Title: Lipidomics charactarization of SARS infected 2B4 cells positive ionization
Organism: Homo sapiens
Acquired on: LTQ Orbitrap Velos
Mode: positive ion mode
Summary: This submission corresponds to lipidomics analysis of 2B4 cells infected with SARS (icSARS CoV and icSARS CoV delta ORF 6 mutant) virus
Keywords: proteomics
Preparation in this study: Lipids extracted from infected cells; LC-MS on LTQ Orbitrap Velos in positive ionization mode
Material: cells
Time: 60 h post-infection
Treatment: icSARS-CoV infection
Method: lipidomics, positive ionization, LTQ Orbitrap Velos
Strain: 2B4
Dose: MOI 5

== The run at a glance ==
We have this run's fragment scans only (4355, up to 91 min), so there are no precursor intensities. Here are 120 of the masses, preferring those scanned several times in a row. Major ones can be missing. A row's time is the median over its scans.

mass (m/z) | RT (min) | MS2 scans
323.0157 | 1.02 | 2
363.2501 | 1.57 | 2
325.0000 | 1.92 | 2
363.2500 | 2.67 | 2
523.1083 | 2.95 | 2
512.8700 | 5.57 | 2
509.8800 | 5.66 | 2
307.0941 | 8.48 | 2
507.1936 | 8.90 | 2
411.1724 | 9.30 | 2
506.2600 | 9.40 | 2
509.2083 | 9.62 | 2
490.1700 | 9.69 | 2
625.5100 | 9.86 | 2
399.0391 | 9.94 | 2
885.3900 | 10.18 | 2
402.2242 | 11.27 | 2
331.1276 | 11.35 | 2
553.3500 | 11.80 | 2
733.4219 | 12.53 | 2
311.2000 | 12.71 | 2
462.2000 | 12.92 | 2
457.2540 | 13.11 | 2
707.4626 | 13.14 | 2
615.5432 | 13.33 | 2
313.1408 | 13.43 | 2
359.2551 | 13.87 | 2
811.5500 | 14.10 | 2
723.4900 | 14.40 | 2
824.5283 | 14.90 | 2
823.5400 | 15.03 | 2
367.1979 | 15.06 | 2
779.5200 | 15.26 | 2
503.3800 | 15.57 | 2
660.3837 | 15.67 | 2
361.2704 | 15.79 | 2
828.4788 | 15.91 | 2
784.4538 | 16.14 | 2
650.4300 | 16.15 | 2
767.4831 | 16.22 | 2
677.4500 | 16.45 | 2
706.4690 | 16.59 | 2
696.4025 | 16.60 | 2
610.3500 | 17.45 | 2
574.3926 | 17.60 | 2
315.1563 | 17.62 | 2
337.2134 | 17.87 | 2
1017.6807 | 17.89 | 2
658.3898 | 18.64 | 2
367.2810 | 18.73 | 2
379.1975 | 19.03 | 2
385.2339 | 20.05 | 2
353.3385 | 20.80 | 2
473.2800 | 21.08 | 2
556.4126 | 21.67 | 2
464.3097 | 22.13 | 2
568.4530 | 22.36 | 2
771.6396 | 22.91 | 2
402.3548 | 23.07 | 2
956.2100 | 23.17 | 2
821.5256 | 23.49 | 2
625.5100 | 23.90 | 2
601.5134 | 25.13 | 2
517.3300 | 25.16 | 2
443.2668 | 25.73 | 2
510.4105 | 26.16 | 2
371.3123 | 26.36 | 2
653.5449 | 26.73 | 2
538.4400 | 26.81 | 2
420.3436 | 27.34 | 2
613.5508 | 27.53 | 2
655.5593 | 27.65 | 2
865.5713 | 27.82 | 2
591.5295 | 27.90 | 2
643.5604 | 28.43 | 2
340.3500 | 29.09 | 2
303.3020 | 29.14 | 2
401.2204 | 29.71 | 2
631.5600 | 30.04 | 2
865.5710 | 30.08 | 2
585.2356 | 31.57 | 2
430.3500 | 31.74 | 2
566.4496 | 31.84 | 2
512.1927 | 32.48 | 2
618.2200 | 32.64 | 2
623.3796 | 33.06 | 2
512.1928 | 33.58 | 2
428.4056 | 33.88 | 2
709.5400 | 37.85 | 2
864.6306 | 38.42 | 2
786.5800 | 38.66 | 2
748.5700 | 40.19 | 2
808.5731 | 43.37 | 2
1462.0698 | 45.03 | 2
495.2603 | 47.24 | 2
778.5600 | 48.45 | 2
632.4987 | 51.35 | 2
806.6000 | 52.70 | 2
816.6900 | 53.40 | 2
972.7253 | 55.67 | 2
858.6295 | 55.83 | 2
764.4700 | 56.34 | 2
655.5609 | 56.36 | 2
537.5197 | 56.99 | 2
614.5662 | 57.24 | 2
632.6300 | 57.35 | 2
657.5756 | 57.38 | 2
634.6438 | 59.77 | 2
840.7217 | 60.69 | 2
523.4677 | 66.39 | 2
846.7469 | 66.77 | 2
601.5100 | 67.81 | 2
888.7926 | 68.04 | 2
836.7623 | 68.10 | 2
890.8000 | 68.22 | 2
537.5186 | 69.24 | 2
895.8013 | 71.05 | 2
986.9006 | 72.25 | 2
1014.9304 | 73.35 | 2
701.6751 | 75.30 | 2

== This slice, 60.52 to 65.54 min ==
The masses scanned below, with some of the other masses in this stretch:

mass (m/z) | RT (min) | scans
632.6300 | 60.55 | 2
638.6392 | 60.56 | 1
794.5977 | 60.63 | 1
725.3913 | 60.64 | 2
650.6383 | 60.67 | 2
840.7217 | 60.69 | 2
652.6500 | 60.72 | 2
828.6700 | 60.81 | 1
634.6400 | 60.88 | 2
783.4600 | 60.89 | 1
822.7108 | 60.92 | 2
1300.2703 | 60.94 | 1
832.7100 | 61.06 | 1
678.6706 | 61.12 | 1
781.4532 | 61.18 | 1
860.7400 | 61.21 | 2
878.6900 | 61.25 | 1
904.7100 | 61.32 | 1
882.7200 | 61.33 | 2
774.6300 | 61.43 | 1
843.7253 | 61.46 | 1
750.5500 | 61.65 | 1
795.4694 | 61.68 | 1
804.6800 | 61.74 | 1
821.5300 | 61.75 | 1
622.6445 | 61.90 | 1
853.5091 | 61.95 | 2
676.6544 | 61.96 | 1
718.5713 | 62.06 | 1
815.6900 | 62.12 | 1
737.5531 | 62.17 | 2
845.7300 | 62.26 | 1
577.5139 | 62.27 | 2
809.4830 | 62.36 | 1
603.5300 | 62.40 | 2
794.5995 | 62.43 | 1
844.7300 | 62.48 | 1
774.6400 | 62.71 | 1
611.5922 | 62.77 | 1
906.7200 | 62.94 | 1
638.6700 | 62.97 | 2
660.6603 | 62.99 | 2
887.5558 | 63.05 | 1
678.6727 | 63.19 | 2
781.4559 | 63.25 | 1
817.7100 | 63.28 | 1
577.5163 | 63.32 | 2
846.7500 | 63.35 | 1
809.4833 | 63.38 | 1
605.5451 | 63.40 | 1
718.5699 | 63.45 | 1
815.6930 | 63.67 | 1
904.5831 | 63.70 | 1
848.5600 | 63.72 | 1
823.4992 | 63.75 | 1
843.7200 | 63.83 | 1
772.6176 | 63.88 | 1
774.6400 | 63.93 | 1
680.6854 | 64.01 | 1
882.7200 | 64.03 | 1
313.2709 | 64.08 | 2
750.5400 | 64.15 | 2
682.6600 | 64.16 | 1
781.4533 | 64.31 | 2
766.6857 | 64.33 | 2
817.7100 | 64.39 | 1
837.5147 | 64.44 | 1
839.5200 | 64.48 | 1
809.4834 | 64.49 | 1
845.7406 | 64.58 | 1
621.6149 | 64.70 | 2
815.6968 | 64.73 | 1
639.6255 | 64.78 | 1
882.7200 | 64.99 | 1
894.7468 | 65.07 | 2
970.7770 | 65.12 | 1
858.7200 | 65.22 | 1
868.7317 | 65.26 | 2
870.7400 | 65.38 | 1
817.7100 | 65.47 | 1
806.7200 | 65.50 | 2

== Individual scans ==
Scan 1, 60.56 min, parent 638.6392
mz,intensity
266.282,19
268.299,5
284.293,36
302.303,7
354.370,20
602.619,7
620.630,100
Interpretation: Likely the lipid Cer 41:0;O2 (C41H83NO3, [M+H]+). Estimated probability 0.82.
Fragment ions: 620.630 C41H82NO2+ (H2O lost) | 602.619 C41H80NO+ (2 H2O lost) | 354.370 C23H48NO+ | 302.303 C18H40NO2+ | 284.293 C18H38NO+ | 268.299 C18H38N+ | 266.282 C18H36N+

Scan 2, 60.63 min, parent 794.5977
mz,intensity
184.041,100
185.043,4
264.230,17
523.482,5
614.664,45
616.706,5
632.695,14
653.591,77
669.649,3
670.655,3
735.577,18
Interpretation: Best ion formula, uncertain: C46H85NO7P+.

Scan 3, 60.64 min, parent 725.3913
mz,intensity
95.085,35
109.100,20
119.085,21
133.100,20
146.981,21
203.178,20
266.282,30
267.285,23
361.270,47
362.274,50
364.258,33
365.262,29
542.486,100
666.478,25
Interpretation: Fragments with one fitting formula: 133.100 C10H13+, 119.085 C9H11+, 109.100 C8H13+, 95.085 C7H11+.

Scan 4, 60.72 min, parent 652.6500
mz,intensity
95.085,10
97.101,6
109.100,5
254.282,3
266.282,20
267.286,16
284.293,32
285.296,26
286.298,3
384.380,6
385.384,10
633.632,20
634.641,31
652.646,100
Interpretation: Precursor loses H2O to 634.641. Fragments with one fitting formula: 109.100 C8H13+, 97.101 C7H13+, 95.085 C7H11+.

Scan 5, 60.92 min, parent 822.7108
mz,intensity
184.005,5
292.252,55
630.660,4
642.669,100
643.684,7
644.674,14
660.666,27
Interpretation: Best ion formula, uncertain: C50H96NO7+.

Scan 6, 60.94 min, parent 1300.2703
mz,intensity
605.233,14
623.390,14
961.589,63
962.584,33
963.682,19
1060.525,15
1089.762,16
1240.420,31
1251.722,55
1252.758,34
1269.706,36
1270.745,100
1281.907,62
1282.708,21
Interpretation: Best ion formula, uncertain: C84H167N2O6+. Another ion of the same compound would help confirm this. Much of the strong signal is not assigned to this ion.

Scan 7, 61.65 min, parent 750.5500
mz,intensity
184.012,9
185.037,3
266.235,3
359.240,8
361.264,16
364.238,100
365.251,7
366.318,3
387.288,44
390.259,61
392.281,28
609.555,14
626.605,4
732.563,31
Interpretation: Candidate ion formulas, none certain: C40H82NO7P2+ 0.62. If right, neutral C40H81NO7P2, [M+H]+. If C40H82NO7P2+: fragments: 390.259 C23H36NO4+, 387.288 C25H39O3+.

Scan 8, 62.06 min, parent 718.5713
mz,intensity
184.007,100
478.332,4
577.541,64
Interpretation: Best ion formula, uncertain: C40H81NO7P+. A better scan would help confirm this.

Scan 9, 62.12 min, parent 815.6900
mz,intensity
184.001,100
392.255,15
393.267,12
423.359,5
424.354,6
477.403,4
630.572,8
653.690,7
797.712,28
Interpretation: Best ion formula, uncertain: C47H96N2O6P+. A better scan would help confirm this.

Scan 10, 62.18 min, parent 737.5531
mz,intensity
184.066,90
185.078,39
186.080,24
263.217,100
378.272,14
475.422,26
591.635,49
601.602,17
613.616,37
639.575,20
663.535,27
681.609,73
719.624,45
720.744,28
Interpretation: Best ion formula, uncertain: C42H78N2O6P+. A better scan would help confirm this.

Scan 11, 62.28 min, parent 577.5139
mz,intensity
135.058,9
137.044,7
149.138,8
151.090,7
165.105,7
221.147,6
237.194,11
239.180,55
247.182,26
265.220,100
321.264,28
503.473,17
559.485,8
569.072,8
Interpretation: Ion formula C37H69O4+; adduct and structure open. A better scan would help confirm this.

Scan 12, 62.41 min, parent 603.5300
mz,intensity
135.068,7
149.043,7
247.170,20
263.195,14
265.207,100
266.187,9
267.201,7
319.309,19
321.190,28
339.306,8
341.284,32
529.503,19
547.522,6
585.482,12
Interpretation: Best ion formula, uncertain: C39H71O4+.

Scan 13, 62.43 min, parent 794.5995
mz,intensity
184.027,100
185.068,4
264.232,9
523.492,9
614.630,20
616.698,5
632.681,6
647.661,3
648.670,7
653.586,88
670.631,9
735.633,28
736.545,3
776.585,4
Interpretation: Best ion formula, uncertain: C46H85NO7P+. Estimated probability 0.55.
Fragment ions: 184.027 C8H9O3P+•

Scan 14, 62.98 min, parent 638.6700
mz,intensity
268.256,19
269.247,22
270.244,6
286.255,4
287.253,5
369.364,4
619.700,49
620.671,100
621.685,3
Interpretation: Likely inorganic or metal-containing ion. A better scan would help confirm this. Estimated probability 0.78.

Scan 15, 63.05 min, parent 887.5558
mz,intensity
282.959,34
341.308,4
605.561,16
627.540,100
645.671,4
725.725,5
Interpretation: Likely the lipid PI 38:4 (C47H83O13P, [M+H]+). A better scan would help confirm this. Estimated probability 0.70.
Fragment ions: 627.540 C38H76O4P+

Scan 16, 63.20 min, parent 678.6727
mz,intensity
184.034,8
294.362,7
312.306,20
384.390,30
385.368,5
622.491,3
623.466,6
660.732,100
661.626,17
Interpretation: Best ion formula, uncertain: C44H88NO3+. A better scan would help confirm this.

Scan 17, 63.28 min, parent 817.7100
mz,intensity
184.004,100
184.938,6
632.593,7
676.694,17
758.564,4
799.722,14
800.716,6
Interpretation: Ion formula C47H98N2O6P+; adduct and structure open.

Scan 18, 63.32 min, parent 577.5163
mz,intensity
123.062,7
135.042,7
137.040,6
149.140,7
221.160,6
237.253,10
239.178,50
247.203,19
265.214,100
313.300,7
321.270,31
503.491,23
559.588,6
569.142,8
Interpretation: Best ion formula, uncertain: C37H69O4+. A better scan would help confirm this. Estimated probability 0.73.
Fragment ions: 265.214 C17H29O2+ | 247.203 C17H27O+ | 239.178 C18H23+

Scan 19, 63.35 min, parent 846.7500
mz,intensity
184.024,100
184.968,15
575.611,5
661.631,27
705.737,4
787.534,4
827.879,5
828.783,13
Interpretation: Best ion formula, uncertain: C53H100NO6+. A better scan would help confirm this.

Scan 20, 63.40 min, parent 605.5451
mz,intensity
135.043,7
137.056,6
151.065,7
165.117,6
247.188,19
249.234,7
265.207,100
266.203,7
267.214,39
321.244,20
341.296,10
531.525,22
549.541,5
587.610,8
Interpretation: Best ion formula, uncertain: C39H73O4+. A better scan would help confirm this.

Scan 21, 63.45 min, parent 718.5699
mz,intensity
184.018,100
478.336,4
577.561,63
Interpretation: Best ion formula, uncertain: C40H81NO7P+. A better scan would help confirm this. Much of the strong signal is not assigned to this ion.

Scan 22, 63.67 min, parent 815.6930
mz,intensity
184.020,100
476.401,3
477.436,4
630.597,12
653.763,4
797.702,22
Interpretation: Best ion formula, uncertain: C47H96N2O6P+. A better scan would help confirm this.

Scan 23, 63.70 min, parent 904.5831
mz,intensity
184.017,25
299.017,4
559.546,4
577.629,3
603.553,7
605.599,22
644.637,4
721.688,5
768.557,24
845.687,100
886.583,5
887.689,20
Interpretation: Best ion formula, uncertain: C47H87NO13P+. Much of the strong signal is not assigned to this ion.

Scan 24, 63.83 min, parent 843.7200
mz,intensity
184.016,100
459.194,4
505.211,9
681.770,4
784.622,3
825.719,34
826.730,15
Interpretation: Best ion formula, uncertain: C49H100N2O6P+. A better scan would help confirm this.

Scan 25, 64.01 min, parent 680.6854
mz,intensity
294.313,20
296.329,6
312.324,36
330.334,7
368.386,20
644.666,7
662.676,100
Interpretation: [M+H]+ of Cer 44:0;O2, C44H89NO3; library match, given at the level the spectrum supports.
Fragment ions: 662.676 C44H88NO2+ (H2O lost) | 644.666 C44H86NO+ (2 H2O lost) | 368.386 C24H50NO+ | 330.334 C20H44NO2+ | 312.324 C20H42NO+ | 294.313 C20H40N+

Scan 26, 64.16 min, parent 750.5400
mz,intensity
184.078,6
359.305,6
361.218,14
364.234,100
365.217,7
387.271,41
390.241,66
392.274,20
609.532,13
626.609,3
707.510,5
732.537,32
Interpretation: Best ion formula, uncertain: C43H77NO7P+. Estimated probability 0.86.
Fragment ions: 609.532 C38H74O3P+ (C5H3NO4 lost) | 390.241 C26H32NO2+

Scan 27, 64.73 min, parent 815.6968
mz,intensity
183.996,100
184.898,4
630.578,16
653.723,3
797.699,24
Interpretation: Best ion formula, uncertain: C47H96N2O6P+. A better scan would help confirm this.

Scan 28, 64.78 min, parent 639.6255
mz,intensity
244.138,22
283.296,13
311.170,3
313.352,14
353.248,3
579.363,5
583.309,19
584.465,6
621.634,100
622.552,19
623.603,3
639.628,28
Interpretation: Best ion formula, uncertain: C41H83O4+. A better scan would help confirm this. Much of the strong signal is not assigned to this ion.

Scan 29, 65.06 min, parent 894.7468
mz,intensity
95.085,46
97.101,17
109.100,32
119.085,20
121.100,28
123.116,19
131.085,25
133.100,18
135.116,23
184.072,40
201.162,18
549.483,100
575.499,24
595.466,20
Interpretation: Lipid: TG 54:7 (C57H96O6, [M+NH4]+).
Fragment ions: 595.466 C39H63O4+ | 575.499 C37H67O4+ | 549.483 C35H65O4+ | 201.162 C15H21+ | 135.116 C10H15+ | 133.100 C10H13+ | 131.085 C10H11+ | 123.116 C9H15+ | 121.100 C9H13+ | 119.085 C9H11+ | 109.100 C8H13+ | 97.101 C7H13+ | 95.085 C7H11+

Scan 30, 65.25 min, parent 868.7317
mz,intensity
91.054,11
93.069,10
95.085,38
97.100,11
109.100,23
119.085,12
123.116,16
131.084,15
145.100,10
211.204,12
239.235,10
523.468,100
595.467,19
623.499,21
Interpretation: [M+NH4]+ of TG 52:6, C55H94O6 (rule-based lipid annotation).
Fragment ions: 623.499 C41H67O4+ | 595.467 C39H63O4+ | 523.468 C33H63O4+ | 239.235 C16H31O+ | 211.204 C14H27O+ | 145.100 C11H13+ | 131.084 C10H11+ | 123.116 C9H15+ | 119.085 C9H11+ | 109.100 C8H13+ | 97.100 C7H13+ | 95.085 C7H11+ | 93.069 C7H9+ | 91.054 C7H7+

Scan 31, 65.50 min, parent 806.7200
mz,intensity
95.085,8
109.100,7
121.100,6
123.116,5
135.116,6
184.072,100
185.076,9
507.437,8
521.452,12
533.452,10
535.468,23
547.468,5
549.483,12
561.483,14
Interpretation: [M+NH4]+ of TG 47:2, C50H92O6 (rule-based lipid annotation).
Fragment ions: 561.483 C36H65O4+ | 549.483 C35H65O4+ | 547.468 C35H63O4+ | 535.468 C34H63O4+ | 533.452 C34H61O4+ | 521.452 C33H61O4+ | 507.437 C32H59O4+ | 135.116 C10H15+ | 123.116 C9H15+ | 121.100 C9H13+ | 109.100 C8H13+ | 95.085 C7H11+

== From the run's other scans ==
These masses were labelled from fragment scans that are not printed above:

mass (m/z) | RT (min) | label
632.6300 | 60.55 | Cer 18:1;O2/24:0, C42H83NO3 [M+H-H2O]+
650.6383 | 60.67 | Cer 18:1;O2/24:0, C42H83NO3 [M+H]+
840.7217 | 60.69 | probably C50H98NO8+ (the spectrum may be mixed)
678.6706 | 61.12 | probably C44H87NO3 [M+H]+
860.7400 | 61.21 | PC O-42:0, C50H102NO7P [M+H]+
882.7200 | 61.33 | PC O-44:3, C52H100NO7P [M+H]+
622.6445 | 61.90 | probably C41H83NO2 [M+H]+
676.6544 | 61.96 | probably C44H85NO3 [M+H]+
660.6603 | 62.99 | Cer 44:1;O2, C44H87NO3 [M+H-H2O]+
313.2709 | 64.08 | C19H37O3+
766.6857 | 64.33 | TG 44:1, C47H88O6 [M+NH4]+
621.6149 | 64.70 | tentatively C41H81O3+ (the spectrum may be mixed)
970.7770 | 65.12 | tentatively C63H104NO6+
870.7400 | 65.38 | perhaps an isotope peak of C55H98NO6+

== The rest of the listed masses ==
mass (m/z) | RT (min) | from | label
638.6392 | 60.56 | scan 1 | likely Cer 41:0;O2, C41H83NO3 [M+H]+
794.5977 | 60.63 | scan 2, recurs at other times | tentatively C46H85NO7P+ (perhaps background, or a peak's tail)
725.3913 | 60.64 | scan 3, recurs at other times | unknown (perhaps background, or a peak's tail)
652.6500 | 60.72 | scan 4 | unknown
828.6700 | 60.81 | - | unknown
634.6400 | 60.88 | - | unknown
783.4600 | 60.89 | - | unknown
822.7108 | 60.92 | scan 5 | tentatively C50H96NO7+
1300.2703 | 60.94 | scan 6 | tentatively C84H167N2O6+ (the spectrum may be mixed)
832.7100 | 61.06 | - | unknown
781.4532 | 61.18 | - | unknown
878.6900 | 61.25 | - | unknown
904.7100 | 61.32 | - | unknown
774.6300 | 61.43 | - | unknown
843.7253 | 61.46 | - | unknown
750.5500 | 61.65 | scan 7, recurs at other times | unknown (perhaps background, or a peak's tail)
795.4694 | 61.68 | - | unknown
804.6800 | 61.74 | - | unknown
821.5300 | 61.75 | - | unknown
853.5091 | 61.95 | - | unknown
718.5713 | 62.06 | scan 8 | tentatively C40H81NO7P+
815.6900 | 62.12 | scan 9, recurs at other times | tentatively C47H96N2O6P+ (perhaps background, or a peak's tail)
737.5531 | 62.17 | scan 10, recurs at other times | tentatively C42H78N2O6P+ (perhaps background, or a peak's tail)
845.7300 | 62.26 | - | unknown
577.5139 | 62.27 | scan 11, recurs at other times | probably C37H69O4+ (perhaps background, or a peak's tail)
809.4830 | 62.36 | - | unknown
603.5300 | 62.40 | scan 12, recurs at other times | tentatively C39H71O4+ (perhaps background, or a peak's tail)
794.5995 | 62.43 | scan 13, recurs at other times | tentatively C46H85NO7P+ (perhaps background, or a peak's tail)
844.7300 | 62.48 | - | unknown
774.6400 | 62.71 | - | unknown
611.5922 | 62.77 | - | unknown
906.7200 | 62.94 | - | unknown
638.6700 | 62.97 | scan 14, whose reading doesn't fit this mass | unknown
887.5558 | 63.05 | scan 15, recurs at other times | likely PI 38:4, C47H83O13P [M+H]+ (perhaps background, or a peak's tail)
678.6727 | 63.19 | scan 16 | tentatively C44H88NO3+
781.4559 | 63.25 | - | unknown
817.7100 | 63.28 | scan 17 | probably C47H98N2O6P+
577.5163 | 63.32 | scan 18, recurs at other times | tentatively C37H69O4+ (perhaps background, or a peak's tail)
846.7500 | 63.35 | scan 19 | tentatively C53H100NO6+
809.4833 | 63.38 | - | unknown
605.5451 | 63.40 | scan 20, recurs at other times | tentatively C39H73O4+ (perhaps background, or a peak's tail)
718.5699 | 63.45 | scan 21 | tentatively C40H81NO7P+ (the spectrum may be mixed)
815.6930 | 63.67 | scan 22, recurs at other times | tentatively C47H96N2O6P+ (perhaps background, or a peak's tail)
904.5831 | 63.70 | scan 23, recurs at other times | tentatively C47H87NO13P+ (the spectrum may be mixed) (perhaps background, or a peak's tail)
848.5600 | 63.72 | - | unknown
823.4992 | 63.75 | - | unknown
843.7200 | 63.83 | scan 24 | tentatively C49H100N2O6P+
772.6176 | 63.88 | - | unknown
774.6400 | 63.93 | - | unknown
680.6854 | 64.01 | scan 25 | putatively Cer 44:0;O2, C44H89NO3 [M+H]+
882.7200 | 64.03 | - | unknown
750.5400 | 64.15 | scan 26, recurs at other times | tentatively C43H77NO7P+ (perhaps background, or a peak's tail)
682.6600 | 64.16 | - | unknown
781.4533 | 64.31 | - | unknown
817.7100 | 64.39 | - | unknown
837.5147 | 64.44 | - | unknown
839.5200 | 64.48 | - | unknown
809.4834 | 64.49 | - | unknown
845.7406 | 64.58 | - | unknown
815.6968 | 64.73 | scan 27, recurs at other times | tentatively C47H96N2O6P+ (perhaps background, or a peak's tail)
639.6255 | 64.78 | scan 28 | tentatively C41H83O4+ (the spectrum may be mixed)
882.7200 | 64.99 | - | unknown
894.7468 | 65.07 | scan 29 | TG 54:7, C57H96O6 [M+NH4]+
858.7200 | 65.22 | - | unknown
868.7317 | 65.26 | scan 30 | TG 52:6, C55H94O6 [M+NH4]+
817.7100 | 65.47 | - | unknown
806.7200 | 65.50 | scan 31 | TG 47:2, C50H92O6 [M+NH4]+